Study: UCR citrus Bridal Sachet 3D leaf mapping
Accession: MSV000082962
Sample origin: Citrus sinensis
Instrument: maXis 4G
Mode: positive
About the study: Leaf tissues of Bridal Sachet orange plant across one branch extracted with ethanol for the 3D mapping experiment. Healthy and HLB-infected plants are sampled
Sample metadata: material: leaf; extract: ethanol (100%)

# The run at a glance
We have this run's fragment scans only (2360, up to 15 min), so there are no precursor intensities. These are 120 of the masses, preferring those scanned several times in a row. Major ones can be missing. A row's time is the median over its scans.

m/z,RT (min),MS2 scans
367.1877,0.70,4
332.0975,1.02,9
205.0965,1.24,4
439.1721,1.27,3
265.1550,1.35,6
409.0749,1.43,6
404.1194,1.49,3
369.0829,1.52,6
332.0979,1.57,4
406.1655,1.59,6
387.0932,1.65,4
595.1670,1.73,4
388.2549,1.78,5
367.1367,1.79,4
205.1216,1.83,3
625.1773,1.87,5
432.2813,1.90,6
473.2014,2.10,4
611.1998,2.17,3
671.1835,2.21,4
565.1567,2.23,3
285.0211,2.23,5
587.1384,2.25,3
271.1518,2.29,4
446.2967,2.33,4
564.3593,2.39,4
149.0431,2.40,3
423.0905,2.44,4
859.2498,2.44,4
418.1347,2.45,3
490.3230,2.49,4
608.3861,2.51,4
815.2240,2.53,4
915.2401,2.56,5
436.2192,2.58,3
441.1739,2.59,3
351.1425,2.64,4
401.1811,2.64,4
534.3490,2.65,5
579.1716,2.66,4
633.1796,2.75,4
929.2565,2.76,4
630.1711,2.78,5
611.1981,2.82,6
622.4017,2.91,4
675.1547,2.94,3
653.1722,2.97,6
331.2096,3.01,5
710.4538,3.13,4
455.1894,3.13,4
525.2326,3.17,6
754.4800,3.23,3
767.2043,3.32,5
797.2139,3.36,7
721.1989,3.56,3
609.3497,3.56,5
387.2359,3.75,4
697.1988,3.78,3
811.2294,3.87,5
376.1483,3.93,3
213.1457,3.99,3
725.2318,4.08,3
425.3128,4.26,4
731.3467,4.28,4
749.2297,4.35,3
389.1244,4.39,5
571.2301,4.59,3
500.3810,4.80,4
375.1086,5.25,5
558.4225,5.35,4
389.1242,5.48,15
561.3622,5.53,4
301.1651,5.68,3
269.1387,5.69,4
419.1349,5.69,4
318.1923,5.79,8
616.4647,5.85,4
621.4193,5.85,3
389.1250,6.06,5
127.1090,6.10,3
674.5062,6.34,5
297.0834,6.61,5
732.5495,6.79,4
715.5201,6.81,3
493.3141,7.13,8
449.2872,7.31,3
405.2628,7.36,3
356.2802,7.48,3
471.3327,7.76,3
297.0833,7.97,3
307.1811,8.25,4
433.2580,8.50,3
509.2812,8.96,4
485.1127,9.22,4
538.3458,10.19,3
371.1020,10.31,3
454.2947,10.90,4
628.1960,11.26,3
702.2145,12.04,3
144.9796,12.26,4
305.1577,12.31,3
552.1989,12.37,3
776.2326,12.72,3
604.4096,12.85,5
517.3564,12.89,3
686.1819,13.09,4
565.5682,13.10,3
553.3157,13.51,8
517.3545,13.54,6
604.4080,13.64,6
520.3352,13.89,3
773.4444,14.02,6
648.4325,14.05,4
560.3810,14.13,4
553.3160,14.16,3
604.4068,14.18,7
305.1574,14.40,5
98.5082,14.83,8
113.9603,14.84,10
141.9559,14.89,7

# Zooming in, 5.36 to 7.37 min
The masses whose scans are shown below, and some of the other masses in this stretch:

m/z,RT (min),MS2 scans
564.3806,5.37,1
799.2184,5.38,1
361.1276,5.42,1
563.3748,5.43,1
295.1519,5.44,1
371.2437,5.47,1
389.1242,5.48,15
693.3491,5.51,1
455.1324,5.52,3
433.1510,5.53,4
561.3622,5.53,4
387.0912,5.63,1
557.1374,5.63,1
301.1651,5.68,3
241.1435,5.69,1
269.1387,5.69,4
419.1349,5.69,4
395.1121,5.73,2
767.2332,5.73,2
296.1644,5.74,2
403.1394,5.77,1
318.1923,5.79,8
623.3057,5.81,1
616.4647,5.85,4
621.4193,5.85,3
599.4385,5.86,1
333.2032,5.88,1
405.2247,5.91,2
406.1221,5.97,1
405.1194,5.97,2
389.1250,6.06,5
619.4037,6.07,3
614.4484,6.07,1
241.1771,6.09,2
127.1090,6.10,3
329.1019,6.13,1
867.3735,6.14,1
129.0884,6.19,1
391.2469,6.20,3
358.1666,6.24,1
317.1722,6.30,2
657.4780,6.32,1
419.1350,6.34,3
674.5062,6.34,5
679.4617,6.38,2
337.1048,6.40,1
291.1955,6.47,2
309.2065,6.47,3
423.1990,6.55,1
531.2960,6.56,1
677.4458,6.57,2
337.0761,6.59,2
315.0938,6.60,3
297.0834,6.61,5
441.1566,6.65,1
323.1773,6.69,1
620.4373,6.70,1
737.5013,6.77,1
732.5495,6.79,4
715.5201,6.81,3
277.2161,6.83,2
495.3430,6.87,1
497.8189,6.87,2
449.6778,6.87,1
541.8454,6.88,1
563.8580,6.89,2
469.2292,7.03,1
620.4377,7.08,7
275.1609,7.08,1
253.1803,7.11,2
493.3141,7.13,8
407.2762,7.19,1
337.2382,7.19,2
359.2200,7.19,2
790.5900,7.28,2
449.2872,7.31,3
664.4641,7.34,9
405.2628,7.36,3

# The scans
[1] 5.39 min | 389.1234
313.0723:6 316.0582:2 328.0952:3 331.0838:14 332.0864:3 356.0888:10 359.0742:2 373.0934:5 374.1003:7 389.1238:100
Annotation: Ion formula C20H21O8+; adduct and structure open. Likely class: Flavonoids.
Fragment ions: 389.1238 = precursor; 373.0934 = C19H17O8+ (CH4 lost); 359.0742 = C18H15O8+ (C2H6 lost); 313.0723 = C17H13O6+ (C3H8O2 lost)

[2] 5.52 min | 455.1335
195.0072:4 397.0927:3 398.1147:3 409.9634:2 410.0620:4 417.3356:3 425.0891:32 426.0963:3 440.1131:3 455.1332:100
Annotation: Tentative composition C22H24NaO9+. This scan alone may not settle the call.

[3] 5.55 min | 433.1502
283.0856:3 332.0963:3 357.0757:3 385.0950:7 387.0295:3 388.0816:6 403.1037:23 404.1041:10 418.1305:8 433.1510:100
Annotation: Ion C22H25O9+, likely [M+H]+ of C22H24O9; structure open.

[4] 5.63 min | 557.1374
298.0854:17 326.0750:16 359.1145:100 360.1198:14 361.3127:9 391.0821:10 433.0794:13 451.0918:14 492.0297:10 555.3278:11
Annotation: Tentative composition C26H30KO11+. This scan alone may not settle the call.
Fragment ions: 359.1145 = C19H19O7+

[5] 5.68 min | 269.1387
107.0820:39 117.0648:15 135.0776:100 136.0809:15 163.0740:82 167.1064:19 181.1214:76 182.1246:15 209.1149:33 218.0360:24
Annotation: Ion formula C14H21O5+; adduct and structure open. This scan alone may not settle the call. Some main peaks are unassigned, so the spectrum may be mixed.

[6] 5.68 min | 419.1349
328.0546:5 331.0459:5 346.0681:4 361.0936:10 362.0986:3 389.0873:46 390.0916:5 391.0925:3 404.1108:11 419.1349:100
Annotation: [M+H]+ of C21H22O9; a weak lead is 7-Hydroxy-3,3',4',5,6,8-hexamethoxyflavone, COc1ccc(-c2oc3c(OC)c(O)c(OC)c(OC)c3c(=O)c2OC)cc1OC or something close to it. Likely class: Flavonoids.
Fragment ions: 419.1349 = precursor; 389.0873 = C19H17O9+ (C2H6 lost); 361.0936 = C18H17O8+ (C3H6O lost); 331.0459 = C16H11O8+ (C5H12O lost)

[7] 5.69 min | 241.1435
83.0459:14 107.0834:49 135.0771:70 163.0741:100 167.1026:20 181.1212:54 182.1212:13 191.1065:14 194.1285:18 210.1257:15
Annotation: Ion formula C13H21O4+; adduct and structure open. This scan alone may not settle the call.
Fragment ions: 191.1065 = C12H15O2+; 181.1212 = C11H17O2+ (C2H4O2 lost); 163.0741 = C10H11O2+

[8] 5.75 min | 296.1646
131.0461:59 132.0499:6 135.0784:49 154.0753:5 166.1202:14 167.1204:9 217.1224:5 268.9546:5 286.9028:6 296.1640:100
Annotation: Tentative composition C19H22NO2+. This scan alone may not settle the call.

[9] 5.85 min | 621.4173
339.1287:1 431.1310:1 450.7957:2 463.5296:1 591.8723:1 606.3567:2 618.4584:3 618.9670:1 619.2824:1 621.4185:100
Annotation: Tentative composition C30H62NaO11+. Another ion of the same compound would help confirm this.

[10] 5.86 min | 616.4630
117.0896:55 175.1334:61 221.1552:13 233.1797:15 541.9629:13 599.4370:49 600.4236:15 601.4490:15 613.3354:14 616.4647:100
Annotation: Tentative composition C30H66NO11+. This scan alone may not settle the call.

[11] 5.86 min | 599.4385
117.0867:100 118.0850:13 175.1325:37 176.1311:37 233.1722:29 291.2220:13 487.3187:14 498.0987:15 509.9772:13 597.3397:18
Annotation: Ion formula C30H63O11+; adduct and structure open. This scan alone may not settle the call. Some main peaks are unassigned, so the spectrum may be mixed.

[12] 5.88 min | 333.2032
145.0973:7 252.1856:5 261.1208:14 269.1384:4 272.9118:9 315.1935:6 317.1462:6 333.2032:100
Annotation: Tentative composition C20H29O4+. This scan alone may not settle the call.

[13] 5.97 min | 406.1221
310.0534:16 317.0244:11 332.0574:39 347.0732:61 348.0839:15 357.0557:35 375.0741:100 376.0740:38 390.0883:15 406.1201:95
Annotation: Tentative composition C20H21O9+. The selected precursor is its M+1 isotope peak.

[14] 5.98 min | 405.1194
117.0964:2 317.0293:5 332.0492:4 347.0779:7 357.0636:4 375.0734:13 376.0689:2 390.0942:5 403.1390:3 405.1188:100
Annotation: Ion formula C20H21O9+; adduct and structure open. This scan alone may not settle the call.

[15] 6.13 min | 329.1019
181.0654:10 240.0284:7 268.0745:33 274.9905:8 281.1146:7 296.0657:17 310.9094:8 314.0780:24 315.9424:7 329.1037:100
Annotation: Ion C18H17O6+, likely [M+H]+ of C18H16O6; structure open. Likely class: Flavonoids.
Chance of each structure for C18H16O6 [M+H]+: 5-Hydroxy-6,7,4'-trimethoxyisoflavone, COc1ccc(-c2coc3cc(OC)c(OC)c(O)c3c2=O)cc1: 4%; Alnustin, COc1cc2oc(-c3ccccc3)c(OC)c(=O)c2c(O)c1OC: 4%; 2-(3-hydroxy-4-methoxyphenyl)-7,8-dimethoxychromen-4-one, COc1ccc(-c2cc(=O)c3ccc(OC)c(OC)c3o2)cc1O: 4%; other: 88%
Fragment ions: 329.1037 = precursor; 181.0654 = C13H9O+

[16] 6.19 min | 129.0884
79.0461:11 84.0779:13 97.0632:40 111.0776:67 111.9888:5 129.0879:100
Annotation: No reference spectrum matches. Formula: undetermined. Neutral losses: H2O to 111.0776, CH4O to 97.0632.

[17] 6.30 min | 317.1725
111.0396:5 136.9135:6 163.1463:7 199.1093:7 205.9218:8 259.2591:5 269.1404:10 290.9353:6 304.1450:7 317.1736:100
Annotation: Tentative composition C17H26NaO4+. This scan alone may not settle the call.

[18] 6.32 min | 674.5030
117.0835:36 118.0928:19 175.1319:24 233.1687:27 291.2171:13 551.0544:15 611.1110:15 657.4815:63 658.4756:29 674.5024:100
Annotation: Tentative composition C33H72NO12+. Another ion of the same compound would help confirm this.

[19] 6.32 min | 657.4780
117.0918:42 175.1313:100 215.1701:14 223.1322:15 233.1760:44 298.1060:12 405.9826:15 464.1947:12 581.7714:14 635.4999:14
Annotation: [M+H]+ of C33H68O12, probably PPG (11), CC(O)COC(C)COC(C)COC(C)COC(C)COC(C)COC(C)COC(C)COC(C)COC(C)COC(C)CO. Likely class: Organooxygen compounds. This scan alone may not settle the call.
Chance of each structure for C33H68O12 [M+H]+: PPG (11), CC(O)COC(C)COC(C)COC(C)COC(C)COC(C)COC(C)COC(C)COC(C)COC(C)COC(C)CO: 77%; other: 23%
Fragment ions: 233.1760 = C12H25O4+; 223.1322 = C13H19O3+; 175.1313 = C9H19O3+; 117.0918 = C6H13O2+

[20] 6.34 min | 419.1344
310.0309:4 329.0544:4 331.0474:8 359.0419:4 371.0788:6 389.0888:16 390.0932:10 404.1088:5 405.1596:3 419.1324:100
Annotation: Ion formula C21H23O9+; adduct and structure open. This scan alone may not settle the call.

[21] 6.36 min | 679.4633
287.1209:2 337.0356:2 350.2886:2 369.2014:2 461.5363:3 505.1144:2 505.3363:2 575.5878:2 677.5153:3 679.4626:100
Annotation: Elutes with scan 19, and together they fit one molecule, C33H68O12, as [M+H]+ there and [M+Na]+ here. So this ion is probably C33H68NaO12+.

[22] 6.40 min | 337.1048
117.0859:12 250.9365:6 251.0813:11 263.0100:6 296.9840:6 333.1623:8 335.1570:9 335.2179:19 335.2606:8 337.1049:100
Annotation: Tentative composition C18H18NaO5+. Another ion of the same compound would help confirm this.

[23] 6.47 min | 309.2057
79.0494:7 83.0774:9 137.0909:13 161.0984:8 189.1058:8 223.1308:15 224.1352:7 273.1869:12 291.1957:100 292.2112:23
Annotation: Tentative composition C18H29O4+.
Fragment ions: 291.1957 = C18H27O3+ (H2O lost); 223.1308 = C13H19O3+ (C5H10O lost)

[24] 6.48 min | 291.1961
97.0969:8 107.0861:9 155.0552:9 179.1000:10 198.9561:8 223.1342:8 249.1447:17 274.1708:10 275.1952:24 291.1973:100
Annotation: Ion formula C18H27O3+; adduct and structure open. This scan alone may not settle the call.

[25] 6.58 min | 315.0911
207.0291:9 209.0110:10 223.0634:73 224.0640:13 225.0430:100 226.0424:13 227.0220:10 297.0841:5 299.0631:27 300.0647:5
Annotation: Reads as siloxane background ion.

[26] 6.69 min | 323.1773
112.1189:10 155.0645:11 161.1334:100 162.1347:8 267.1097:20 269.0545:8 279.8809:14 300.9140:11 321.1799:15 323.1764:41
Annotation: Ion C20H23N2O2+, likely [M+H]+ of C20H22N2O2; structure open. This scan alone may not settle the call.
Fragment ions: 323.1764 = precursor; 267.1097 = C16H15N2O2+ (C4H8 lost); 161.1334 = C12H17+

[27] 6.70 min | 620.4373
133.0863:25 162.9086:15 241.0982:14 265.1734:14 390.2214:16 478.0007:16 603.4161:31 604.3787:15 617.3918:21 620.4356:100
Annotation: Ion formula C32H62NO10+; adduct and structure open. This scan alone may not settle the call.

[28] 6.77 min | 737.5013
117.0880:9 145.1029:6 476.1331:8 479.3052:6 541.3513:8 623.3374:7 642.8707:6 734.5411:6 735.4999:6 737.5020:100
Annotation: Tentative composition C36H74NaO13+. Another ion of the same compound would help confirm this.

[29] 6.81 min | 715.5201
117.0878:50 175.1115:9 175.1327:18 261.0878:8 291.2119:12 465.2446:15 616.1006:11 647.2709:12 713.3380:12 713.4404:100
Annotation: Tentative composition C36H75O13+. Some main peaks are unassigned, so the spectrum may be mixed.

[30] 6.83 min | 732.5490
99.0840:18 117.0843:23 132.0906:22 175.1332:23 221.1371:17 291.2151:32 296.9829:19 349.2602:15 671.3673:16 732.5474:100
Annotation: Tentative composition C36H78NO13+. Another ion of the same compound would help confirm this.

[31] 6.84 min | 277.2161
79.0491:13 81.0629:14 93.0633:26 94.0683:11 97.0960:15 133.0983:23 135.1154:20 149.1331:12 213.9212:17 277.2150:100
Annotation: Ion formula C18H29O2+; adduct and structure open. This scan alone may not settle the call.

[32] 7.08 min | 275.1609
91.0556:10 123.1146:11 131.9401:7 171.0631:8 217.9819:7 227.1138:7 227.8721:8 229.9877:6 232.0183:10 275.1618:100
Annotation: Ion formula C15H24NaO3+; adduct and structure open. Another ion of the same compound would help confirm this.

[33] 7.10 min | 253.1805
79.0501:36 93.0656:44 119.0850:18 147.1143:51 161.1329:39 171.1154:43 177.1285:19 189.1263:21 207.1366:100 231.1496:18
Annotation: Ion C15H25O3+, likely [M+H]+ of C15H24O3; structure open.

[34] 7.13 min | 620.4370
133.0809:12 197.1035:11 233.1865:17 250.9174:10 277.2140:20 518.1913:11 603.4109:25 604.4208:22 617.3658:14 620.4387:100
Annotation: Tentative composition C32H62NO10+. This scan alone may not settle the call.

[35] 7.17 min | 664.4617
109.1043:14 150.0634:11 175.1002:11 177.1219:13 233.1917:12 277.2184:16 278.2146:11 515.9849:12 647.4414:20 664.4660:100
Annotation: Ion formula C34H66NO11+; adduct and structure open. This scan alone may not settle the call.

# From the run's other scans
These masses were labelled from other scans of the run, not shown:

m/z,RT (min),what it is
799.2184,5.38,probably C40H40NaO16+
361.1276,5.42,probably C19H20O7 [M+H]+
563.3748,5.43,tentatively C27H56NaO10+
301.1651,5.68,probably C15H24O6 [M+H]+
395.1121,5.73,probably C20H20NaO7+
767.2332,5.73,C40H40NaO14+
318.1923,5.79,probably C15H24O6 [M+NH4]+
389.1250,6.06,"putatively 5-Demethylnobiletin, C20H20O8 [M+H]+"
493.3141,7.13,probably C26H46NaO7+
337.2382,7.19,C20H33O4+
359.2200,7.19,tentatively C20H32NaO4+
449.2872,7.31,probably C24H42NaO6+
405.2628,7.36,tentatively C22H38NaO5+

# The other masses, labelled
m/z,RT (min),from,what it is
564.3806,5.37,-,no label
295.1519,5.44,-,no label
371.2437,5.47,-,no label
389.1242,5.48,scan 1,C20H21O8+
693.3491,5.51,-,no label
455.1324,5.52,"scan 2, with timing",probably [M+Na]+ of the molecule that gives 433.1510 (C22H24O9)
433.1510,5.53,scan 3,probably C22H24O9 [M+H]+
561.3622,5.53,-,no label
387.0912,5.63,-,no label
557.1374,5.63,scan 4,tentatively C26H30KO11+
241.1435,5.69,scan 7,probably C13H21O4+
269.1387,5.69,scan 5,probably C14H21O5+ (the spectrum may be mixed)
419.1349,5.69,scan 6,"tentatively 7-Hydroxy-3,3',4',5,6,8-hexamethoxyflavone or an isomer, C21H22O9 [M+H]+"
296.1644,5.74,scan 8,tentatively C19H22NO2+
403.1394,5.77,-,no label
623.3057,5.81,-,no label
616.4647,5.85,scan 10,tentatively C30H66NO11+
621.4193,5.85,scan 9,tentatively C30H62NaO11+
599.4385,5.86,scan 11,probably C30H63O11+ (the spectrum may be mixed)
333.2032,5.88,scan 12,tentatively C20H29O4+
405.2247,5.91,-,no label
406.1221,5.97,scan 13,perhaps an isotope peak of C20H21O9+
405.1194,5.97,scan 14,probably C20H21O9+
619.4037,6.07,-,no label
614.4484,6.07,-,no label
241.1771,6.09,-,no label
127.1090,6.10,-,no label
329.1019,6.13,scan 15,probably C18H16O6 [M+H]+
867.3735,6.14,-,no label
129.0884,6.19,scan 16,no label
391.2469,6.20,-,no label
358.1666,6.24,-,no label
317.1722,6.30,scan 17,tentatively C17H26NaO4+
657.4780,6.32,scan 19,"likely PPG (11), C33H68O12 [M+H]+, usually a lab contaminant"
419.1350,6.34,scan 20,probably C21H23O9+
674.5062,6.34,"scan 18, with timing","probably [M+NH4]+ of the molecule that gives 657.4780 (likely PPG (11)), usually a lab contaminant"
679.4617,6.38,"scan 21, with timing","probably [M+Na]+ of the molecule that gives 657.4780 (likely PPG (11)), usually a lab contaminant"
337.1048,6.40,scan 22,tentatively C18H18NaO5+
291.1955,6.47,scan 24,probably C18H27O3+
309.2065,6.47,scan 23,tentatively C18H29O4+
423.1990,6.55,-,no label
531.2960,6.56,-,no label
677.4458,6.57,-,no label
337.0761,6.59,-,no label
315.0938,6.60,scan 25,probably a siloxane background ion
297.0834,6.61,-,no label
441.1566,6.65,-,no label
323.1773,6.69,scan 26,probably C20H22N2O2 [M+H]+
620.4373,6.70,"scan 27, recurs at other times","probably C32H62NO10+ (perhaps background, or a peak's tail)"
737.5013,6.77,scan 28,tentatively C36H74NaO13+
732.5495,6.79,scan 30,tentatively C36H78NO13+
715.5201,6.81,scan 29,tentatively C36H75O13+ (the spectrum may be mixed)
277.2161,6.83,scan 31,probably C18H29O2+
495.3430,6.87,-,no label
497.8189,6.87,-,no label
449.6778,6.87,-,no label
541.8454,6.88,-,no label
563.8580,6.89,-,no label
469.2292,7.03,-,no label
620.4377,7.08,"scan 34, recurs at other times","tentatively C32H62NO10+ (perhaps background, or a peak's tail)"
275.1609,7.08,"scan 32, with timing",probably [M+Na]+ of the molecule that gives 253.1803 (C15H24O3)
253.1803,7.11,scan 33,probably C15H24O3 [M+H]+
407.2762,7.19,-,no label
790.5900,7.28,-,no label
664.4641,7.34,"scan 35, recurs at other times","probably C34H66NO11+ (perhaps background, or a peak's tail)"

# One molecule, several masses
- At 5.53 min, 2 masses probably come from one molecule, C22H24O9: 433.1510 [M+H]+ and 455.1324 [M+Na]+.
- At 6.32 min, 3 masses probably come from one molecule, likely PPG (11) (C33H68O12), usually a lab contaminant: 657.4780 [M+H]+, 679.4617 [M+Na]+ and 674.5062 [M+NH4]+.
- At 7.11 min, 2 masses probably come from one molecule, C15H24O3: 253.1803 [M+H]+ and 275.1609 [M+Na]+.